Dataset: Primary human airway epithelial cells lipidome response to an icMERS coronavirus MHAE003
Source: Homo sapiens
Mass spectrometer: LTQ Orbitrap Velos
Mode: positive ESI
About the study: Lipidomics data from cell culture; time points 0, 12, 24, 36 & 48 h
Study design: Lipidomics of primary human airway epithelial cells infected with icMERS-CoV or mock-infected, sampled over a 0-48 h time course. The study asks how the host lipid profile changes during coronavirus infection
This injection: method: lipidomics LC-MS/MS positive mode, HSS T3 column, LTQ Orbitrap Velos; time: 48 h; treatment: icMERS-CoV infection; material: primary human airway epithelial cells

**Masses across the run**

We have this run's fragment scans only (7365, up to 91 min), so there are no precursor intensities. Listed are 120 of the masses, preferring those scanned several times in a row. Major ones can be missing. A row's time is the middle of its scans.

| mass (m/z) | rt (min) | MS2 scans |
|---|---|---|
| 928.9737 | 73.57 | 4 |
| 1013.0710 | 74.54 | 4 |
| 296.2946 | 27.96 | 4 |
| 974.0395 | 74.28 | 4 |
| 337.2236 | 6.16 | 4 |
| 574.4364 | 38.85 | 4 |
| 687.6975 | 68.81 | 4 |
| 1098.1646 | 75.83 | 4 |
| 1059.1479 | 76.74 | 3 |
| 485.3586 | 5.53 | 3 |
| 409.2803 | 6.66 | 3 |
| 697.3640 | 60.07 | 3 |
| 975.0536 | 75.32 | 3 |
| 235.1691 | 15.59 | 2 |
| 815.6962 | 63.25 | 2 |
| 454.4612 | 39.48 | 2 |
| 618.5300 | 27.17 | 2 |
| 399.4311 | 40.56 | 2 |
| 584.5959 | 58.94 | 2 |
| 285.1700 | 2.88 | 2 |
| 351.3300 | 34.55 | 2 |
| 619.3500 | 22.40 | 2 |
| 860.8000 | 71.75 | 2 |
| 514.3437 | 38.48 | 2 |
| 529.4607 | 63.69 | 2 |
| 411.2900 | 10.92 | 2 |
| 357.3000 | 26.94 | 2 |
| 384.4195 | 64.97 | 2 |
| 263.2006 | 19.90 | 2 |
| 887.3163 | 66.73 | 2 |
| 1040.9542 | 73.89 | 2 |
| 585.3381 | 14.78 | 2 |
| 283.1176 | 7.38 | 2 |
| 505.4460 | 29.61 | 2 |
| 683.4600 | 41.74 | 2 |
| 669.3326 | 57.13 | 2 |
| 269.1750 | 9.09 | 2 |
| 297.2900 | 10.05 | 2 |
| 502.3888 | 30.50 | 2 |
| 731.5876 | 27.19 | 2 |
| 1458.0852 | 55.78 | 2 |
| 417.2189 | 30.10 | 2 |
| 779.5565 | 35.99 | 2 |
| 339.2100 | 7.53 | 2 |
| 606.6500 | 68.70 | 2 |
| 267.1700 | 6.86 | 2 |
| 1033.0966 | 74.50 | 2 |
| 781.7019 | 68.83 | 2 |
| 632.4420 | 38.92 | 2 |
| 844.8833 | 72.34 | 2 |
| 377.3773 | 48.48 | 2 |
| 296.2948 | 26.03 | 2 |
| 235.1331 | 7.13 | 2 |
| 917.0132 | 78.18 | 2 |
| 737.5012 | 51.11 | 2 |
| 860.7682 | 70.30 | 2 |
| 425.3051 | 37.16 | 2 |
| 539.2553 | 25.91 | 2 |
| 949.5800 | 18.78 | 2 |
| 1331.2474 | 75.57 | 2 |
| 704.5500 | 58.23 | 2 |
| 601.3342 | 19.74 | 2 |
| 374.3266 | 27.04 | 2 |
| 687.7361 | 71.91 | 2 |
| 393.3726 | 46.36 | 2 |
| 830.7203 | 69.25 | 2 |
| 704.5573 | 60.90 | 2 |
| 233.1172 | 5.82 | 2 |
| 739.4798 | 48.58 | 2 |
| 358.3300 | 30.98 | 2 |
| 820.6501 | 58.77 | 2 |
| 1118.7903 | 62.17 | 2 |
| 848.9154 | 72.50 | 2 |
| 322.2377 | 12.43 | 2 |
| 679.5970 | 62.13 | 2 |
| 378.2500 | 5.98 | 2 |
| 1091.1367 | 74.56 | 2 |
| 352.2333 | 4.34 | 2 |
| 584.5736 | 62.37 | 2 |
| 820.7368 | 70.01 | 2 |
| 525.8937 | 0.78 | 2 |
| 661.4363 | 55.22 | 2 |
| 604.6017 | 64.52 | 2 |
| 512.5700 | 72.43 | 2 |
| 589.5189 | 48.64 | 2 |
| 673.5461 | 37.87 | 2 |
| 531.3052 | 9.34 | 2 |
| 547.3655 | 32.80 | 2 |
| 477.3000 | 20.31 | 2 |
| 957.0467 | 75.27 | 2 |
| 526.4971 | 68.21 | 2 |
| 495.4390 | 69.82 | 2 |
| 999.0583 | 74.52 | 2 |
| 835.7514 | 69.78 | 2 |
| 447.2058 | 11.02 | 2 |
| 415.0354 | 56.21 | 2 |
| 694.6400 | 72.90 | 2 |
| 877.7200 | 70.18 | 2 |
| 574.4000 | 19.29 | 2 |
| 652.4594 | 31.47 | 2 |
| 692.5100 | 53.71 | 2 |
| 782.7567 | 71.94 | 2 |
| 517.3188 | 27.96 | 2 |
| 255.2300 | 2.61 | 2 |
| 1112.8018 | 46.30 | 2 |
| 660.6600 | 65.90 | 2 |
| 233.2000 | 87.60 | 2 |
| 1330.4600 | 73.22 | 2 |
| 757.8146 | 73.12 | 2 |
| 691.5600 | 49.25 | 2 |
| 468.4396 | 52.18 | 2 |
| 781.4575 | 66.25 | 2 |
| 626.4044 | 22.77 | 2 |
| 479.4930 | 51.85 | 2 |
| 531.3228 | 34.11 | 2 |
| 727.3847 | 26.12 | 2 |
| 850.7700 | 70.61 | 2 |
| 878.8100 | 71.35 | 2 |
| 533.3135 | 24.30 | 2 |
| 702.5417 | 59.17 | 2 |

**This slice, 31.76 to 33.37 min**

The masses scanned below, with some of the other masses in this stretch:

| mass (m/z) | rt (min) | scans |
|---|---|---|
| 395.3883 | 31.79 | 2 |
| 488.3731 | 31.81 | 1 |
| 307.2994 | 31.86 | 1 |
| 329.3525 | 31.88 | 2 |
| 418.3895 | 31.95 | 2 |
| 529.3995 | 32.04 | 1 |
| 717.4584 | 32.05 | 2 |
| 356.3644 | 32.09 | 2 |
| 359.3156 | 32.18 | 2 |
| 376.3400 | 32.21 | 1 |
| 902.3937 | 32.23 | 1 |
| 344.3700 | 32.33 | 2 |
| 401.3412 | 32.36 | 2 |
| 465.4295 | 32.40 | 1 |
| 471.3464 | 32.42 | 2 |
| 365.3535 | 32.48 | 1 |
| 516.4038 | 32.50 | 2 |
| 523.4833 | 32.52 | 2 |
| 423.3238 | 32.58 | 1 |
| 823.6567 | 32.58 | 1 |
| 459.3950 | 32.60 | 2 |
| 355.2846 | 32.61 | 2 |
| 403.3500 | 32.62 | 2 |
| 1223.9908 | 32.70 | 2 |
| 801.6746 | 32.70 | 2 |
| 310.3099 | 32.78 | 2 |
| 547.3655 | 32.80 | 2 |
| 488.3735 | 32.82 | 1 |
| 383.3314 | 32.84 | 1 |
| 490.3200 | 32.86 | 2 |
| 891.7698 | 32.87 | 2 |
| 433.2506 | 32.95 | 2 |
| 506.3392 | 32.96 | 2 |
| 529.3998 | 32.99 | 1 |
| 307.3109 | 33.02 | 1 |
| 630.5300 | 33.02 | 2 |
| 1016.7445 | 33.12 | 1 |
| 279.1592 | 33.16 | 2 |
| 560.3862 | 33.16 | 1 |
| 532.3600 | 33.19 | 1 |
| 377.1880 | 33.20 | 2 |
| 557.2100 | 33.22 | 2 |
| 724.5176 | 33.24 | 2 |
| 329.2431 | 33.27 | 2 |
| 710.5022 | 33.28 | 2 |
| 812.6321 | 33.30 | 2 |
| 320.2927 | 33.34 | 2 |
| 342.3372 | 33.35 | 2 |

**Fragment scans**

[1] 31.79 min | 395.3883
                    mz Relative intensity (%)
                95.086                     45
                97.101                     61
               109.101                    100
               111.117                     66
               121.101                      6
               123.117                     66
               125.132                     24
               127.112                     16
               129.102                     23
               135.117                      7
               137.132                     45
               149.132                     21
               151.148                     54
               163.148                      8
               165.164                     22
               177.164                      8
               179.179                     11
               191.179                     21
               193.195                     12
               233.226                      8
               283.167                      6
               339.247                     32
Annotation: Formula C26H50O2 ([M+H]+), rings plus double bonds: 2. No structure assigned.
Annotated peaks:
- m/z 95.086 C7H11+
- m/z 97.101 C7H13+
- m/z 109.101 C8H13+
- m/z 111.117 C8H15+
- m/z 121.101 C9H13+
- m/z 123.117 C9H15+
- m/z 125.132 C9H17+
- m/z 127.112 C8H15O+
- m/z 135.117 C10H15+
- m/z 137.132 C10H17+
- m/z 149.132 C11H17+
- m/z 151.148 C11H19+
- m/z 163.148 C12H19+
- m/z 165.164 C12H21+
- m/z 177.164 C13H21+
- m/z 179.179 C13H23+
- m/z 191.179 C14H23+
- m/z 193.195 C14H25+

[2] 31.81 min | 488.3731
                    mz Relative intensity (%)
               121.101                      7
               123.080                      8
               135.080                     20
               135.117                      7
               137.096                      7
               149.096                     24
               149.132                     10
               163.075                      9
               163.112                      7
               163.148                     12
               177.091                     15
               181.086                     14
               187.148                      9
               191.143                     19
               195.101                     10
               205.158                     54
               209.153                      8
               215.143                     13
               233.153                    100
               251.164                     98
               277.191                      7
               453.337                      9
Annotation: Ion C30H50NO4+, likely [M+NH4]+ of C30H46O4; structure open. (p = 0.97).
Annotated peaks:
- m/z 121.101 C9H13+
- m/z 123.080 C8H11O+
- m/z 135.080 C9H11O+
- m/z 135.117 C10H15+
- m/z 137.096 C9H13O+
- m/z 149.096 C10H13O+
- m/z 149.132 C11H17+
- m/z 163.075 C10H11O2+
- m/z 163.112 C11H15O+
- m/z 163.148 C12H19+
- m/z 177.091 C11H13O2+
- m/z 181.086 C10H13O3+
- m/z 187.148 C14H19+
- m/z 191.143 C13H19O+
- m/z 195.101 C11H15O3+
- m/z 205.158 C14H21O+
- m/z 209.153 C13H21O2+
- m/z 215.143 C15H19O+
- m/z 233.153 C15H21O2+
- m/z 251.164 C15H23O3+
- m/z 453.337 C30H45O3+

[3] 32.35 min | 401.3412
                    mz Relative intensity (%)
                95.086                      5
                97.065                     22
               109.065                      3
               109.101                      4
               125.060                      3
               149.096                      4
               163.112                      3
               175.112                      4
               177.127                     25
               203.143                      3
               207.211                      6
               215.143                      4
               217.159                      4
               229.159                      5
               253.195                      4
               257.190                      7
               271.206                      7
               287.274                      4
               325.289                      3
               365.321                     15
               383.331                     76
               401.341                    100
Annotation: Formula C27H44O2, ion [M+H]+. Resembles 7-alpha-hydroxy-4-cholesten-3-one (CC(C)CCCC(C)C1CCC2C3C(O)CC4=CC(=O)CCC4(C)C3CCC12C) but not peak for peak; possibly an isomer. The spectrum does not separate it from 7alpha-Hydroxy-4-cholesten-3-one (CC(C)CCCC(C)C1CCC2C3C(O)C=C4CC(=O)CCC4(C)C3CCC12C). (Lipids and lipid-like molecules / Steroids and steroid derivatives).
Annotated peaks:
- m/z 95.086 C7H11+
- m/z 97.065 C6H9O+
- m/z 109.101 C8H13+
- m/z 125.060 C7H9O2+
- m/z 149.096 C10H13O+
- m/z 163.112 C11H15O+
- m/z 175.112 C12H15O+
- m/z 177.127 C12H17O+
- m/z 203.143 C14H19O+
- m/z 207.211 C15H27+
- m/z 217.159 C15H21O+
- m/z 229.159 C16H21O+
- m/z 257.190 C18H25O+
- m/z 271.206 C19H27O+
- m/z 287.274 C21H35+
- m/z 325.289 C24H37+
- m/z 365.321 C27H41+
- m/z 383.331 C27H43O+
- m/z 401.341 precursor

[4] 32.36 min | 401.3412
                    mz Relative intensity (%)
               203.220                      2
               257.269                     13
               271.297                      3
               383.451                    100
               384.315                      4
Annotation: Ion formula C27H45O2+; adduct and structure open. A better scan would help confirm this. Some main peaks are unassigned, so the spectrum may be mixed.

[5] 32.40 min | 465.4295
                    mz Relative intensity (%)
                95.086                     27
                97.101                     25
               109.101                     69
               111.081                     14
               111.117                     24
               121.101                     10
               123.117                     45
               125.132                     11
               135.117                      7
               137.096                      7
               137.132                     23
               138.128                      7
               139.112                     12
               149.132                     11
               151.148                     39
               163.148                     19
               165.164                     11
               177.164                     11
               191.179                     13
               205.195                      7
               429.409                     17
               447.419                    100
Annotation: Ion formula C30H57O3+; adduct and structure open. (p = 0.97).
Annotated peaks:
- m/z 95.086 C7H11+
- m/z 97.101 C7H13+
- m/z 109.101 C8H13+
- m/z 111.081 C7H11O+
- m/z 111.117 C8H15+
- m/z 121.101 C9H13+
- m/z 123.117 C9H15+
- m/z 125.132 C9H17+
- m/z 135.117 C10H15+
- m/z 137.096 C9H13O+
- m/z 137.132 C10H17+
- m/z 139.112 C9H15O+
- m/z 149.132 C11H17+
- m/z 151.148 C11H19+
- m/z 163.148 C12H19+
- m/z 165.164 C12H21+
- m/z 177.164 C13H21+
- m/z 191.179 C14H23+
- m/z 205.195 C15H25+
- m/z 429.409 C30H53O+
- m/z 447.419 C30H55O2+

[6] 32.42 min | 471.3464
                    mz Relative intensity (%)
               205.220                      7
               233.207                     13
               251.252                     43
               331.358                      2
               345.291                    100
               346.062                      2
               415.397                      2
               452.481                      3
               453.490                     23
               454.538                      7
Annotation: Best ion formula, uncertain: C30H47O4+. A better scan would help confirm this. Some main peaks are unassigned, so the spectrum may be mixed.

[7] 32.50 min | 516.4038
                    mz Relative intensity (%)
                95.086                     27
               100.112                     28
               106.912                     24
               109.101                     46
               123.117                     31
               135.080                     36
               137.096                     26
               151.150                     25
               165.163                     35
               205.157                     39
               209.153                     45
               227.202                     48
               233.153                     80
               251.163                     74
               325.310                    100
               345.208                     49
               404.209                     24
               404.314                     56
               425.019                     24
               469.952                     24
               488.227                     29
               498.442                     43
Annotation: Best ion formula, uncertain: C32H54NO4+. (p = 0.59).
Annotated peaks:
- m/z 95.086 C7H11+
- m/z 100.112 C6H14N+
- m/z 109.101 C8H13+
- m/z 123.117 C9H15+
- m/z 135.080 C9H11O+
- m/z 137.096 C9H13O+
- m/z 209.153 C13H21O2+
- m/z 227.202 C14H27O2+
- m/z 233.153 C15H21O2+
- m/z 251.163 C15H23O3+
- m/z 325.310 C21H41O2+
- m/z 345.208 C21H29O4+
- m/z 404.314 C25H42NO3+

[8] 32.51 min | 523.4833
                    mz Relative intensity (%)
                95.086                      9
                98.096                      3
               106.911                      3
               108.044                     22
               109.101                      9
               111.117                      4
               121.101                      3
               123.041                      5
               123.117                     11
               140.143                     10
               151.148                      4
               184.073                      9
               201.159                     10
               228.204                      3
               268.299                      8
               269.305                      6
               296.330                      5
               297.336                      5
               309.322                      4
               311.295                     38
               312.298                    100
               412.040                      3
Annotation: Low-mass fragments fit 140.143 C9H18N+, 123.117 C9H15+, 109.101 C8H13+, 95.086 C7H11+.

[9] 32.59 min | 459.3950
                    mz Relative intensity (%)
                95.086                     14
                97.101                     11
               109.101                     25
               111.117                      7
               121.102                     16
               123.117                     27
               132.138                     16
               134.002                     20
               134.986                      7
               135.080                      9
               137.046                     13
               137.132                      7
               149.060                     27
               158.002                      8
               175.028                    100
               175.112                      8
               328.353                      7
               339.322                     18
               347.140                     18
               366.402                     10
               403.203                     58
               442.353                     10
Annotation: Low-mass fragments fit 132.138 C7H18NO+, 123.117 C9H15+, 121.102 C9H13+, 111.117 C8H15+, 109.101 C8H13+, 97.101 C7H13+, 95.086 C7H11+.

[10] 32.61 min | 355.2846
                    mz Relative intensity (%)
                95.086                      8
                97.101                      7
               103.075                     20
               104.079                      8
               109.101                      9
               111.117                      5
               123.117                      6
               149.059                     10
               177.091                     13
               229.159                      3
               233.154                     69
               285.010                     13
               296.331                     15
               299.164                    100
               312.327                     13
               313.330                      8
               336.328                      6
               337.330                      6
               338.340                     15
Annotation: Best ion formula, uncertain: C21H39O4+. This spectrum alone may not be enough to confirm it.

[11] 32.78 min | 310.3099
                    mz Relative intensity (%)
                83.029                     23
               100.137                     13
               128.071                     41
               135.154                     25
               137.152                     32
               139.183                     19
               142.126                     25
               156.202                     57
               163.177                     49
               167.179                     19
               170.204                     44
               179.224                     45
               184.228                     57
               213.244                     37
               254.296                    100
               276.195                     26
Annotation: Ion formula C20H40NO+; adduct and structure open. Some main peaks are unassigned, so the spectrum may be mixed.

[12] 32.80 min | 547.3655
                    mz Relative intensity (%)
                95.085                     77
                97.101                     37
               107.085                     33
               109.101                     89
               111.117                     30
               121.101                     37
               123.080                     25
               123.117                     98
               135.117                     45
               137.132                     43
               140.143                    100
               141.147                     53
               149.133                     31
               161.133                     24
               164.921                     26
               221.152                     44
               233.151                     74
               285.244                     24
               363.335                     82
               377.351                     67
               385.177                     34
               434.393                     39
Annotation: Low-mass fragments fit 161.133 C12H17+, 149.133 C11H17+, 140.143 C9H18N+, 135.117 C10H15+, 123.117 C9H15+, 121.101 C9H13+, 111.117 C8H15+, 109.101 C8H13+, 107.085 C8H11+, 97.101 C7H13+, 95.085 C7H11+.

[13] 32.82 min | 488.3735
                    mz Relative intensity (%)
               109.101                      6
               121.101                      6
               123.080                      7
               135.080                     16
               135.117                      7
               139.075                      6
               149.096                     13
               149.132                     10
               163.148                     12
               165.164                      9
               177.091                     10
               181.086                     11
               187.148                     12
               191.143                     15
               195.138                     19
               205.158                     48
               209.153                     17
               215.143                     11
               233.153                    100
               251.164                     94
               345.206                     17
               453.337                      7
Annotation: Ion C30H50NO4+, likely [M+NH4]+ of C30H46O4; structure open. (p = 0.98).
Annotated peaks:
- m/z 109.101 C8H13+
- m/z 121.101 C9H13+
- m/z 123.080 C8H11O+
- m/z 135.080 C9H11O+
- m/z 135.117 C10H15+
- m/z 139.075 C8H11O2+
- m/z 149.096 C10H13O+
- m/z 149.132 C11H17+
- m/z 163.148 C12H19+
- m/z 165.164 C12H21+
- m/z 177.091 C11H13O2+
- m/z 181.086 C10H13O3+
- m/z 187.148 C14H19+
- m/z 191.143 C13H19O+
- m/z 195.138 C12H19O2+
- m/z 205.158 C14H21O+
- m/z 209.153 C13H21O2+
- m/z 215.143 C15H19O+
- m/z 233.153 C15H21O2+
- m/z 251.164 C15H23O3+
- m/z 345.206 C21H29O4+
- m/z 453.337 C30H45O3+

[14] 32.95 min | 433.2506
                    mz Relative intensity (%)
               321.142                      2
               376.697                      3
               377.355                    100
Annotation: Best ion formula, uncertain: C25H38O4P+. A better scan would help confirm this. Some main peaks are unassigned, so the spectrum may be mixed.

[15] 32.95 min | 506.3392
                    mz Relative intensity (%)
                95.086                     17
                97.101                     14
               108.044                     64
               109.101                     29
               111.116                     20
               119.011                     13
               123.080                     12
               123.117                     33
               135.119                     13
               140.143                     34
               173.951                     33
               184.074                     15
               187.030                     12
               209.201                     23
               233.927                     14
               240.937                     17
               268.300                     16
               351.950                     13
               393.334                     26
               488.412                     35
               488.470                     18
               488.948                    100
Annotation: Low-mass fragments fit 140.143 C9H18N+, 123.117 C9H15+, 111.116 C8H15+, 109.101 C8H13+, 97.101 C7H13+, 95.086 C7H11+.

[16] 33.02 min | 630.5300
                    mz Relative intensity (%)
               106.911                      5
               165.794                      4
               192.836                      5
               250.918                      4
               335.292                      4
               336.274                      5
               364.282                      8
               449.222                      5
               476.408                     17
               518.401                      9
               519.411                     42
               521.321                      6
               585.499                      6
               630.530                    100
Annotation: Likely inorganic or metal-containing ion. A better scan would help confirm this. (p = 0.78)

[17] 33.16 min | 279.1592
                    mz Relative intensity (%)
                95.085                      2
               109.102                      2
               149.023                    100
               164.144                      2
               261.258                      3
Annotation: [M+H]+ of C16H22O4; a weak lead is Dibutyl phthalate, CCCCOC(=O)c1ccccc1C(=O)OCCCC or something close to it. (p = 0.52). Likely class: Benzene and substituted derivatives.
Annotated peaks:
- m/z 149.023 C8H5O3+

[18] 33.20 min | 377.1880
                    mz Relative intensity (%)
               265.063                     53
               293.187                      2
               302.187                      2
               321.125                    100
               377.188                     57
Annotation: Best ion formula, uncertain: C21H30O4P+. (p = 0.65). Likely class: Organic phosphoric acids and derivatives.
Annotated peaks:
- m/z 265.063 C13H14O4P+
- m/z 321.125 C17H22O4P+
- m/z 377.188 precursor
Possible structures for C21H29O4P [M+H]+ (probability):
- bis(4-tert-butylphenyl) methyl phosphate, COP(=O)(Oc1ccc(C(C)(C)C)cc1)Oc1ccc(C(C)(C)C)cc1, p=10%
- bis(2-tert-butylphenyl) methyl phosphate, COP(=O)(Oc1ccccc1C(C)(C)C)Oc1ccccc1C(C)(C)C, p=4%
- not listed, p=86%

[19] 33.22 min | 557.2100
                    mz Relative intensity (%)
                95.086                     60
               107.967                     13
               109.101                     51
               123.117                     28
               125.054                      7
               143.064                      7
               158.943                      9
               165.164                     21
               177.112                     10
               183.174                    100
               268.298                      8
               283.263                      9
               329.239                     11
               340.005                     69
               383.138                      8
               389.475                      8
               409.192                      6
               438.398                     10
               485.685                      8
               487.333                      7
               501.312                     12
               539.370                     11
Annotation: Low-mass fragments fit 165.164 C12H21+, 123.117 C9H15+, 109.101 C8H13+, 95.086 C7H11+.

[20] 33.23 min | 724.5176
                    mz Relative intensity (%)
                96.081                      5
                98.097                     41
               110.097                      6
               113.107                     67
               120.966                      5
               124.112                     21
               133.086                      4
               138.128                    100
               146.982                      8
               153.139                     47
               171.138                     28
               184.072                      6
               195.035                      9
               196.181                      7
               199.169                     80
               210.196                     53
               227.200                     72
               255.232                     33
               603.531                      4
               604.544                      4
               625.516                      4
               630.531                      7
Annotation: Low-mass fragments fit 153.139 C9H17N2+, 138.128 C9H16N+, 124.112 C8H14N+, 113.107 C6H13N2+, 110.097 C7H12N+, 98.097 C6H12N+, 96.081 C6H10N+.

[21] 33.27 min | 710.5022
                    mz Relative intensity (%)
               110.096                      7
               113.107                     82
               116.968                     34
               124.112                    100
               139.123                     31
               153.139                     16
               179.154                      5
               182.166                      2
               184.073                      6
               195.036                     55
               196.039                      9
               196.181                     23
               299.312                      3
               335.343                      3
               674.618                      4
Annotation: Low-mass fragments fit 153.139 C9H17N2+, 139.123 C8H15N2+, 124.112 C8H14N+, 113.107 C6H13N2+, 110.096 C7H12N+.

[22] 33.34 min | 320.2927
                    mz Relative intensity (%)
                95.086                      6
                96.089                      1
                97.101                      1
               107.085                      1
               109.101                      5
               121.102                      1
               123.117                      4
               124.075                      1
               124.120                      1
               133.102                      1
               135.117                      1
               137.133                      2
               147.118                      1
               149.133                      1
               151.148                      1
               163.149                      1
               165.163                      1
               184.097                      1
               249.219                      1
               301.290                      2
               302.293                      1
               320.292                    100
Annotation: Ranked ion formulas (unconfirmed): C21H38NO+ 0.24. Low-mass fragments fit 165.163 C12H21+, 151.148 C11H19+, 123.117 C9H15+, 109.101 C8H13+, 107.085 C8H11+, 97.101 C7H13+, 95.086 C7H11+.

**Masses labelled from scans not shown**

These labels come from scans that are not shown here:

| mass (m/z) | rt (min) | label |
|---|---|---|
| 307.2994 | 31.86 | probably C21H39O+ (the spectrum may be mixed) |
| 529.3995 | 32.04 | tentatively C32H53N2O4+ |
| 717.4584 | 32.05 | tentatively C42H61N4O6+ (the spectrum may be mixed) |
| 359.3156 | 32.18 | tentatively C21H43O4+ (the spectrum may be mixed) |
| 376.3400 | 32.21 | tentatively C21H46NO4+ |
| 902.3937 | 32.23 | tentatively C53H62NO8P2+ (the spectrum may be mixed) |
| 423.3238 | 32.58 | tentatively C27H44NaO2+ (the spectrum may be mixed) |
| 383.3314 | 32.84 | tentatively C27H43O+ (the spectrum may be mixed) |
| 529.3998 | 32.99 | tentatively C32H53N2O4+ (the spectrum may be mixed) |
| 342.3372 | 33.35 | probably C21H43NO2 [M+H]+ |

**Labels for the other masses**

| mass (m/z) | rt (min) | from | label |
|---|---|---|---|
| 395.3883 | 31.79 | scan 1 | probably C26H50O2 [M+H]+ |
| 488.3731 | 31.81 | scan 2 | probably C30H46O4 [M+NH4]+ |
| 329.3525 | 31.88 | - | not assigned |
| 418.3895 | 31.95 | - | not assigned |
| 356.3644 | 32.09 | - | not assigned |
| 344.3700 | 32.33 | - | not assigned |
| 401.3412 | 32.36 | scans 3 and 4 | tentatively 7-alpha-hydroxy-4-cholesten-3-one or an isomer, C27H44O2 [M+H]+ |
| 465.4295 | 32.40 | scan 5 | C30H57O3+ |
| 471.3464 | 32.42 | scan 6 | tentatively C30H47O4+ (the spectrum may be mixed) |
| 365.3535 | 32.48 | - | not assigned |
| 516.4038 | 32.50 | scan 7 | tentatively C32H54NO4+ |
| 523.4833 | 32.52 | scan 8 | not assigned |
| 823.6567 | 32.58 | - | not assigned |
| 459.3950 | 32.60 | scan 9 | not assigned |
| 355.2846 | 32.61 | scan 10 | tentatively C21H39O4+ |
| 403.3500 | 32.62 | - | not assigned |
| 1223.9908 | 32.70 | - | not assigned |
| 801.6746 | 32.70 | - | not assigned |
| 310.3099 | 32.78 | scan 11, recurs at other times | probably C20H40NO+ (the spectrum may be mixed) (perhaps background, or a peak's tail) |
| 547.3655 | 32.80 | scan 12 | not assigned |
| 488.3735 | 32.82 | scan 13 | probably C30H46O4 [M+NH4]+ |
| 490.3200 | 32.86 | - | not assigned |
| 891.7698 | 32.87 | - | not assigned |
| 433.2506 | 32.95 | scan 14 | tentatively C25H38O4P+ (the spectrum may be mixed) |
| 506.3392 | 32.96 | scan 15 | not assigned |
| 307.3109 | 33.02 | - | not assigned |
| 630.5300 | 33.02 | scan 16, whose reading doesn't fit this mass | not assigned |
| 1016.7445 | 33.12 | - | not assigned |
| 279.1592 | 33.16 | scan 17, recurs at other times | tentatively Dibutyl phthalate or an isomer, C16H22O4 [M+H]+, usually a lab contaminant (perhaps background, or a peak's tail) |
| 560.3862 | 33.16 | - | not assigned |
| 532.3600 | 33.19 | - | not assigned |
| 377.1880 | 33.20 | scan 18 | tentatively C21H30O4P+ |
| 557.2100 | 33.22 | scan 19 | not assigned |
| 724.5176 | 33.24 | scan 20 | not assigned |
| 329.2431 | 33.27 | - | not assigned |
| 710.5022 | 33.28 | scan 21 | not assigned |
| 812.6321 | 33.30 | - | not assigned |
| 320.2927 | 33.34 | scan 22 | not assigned |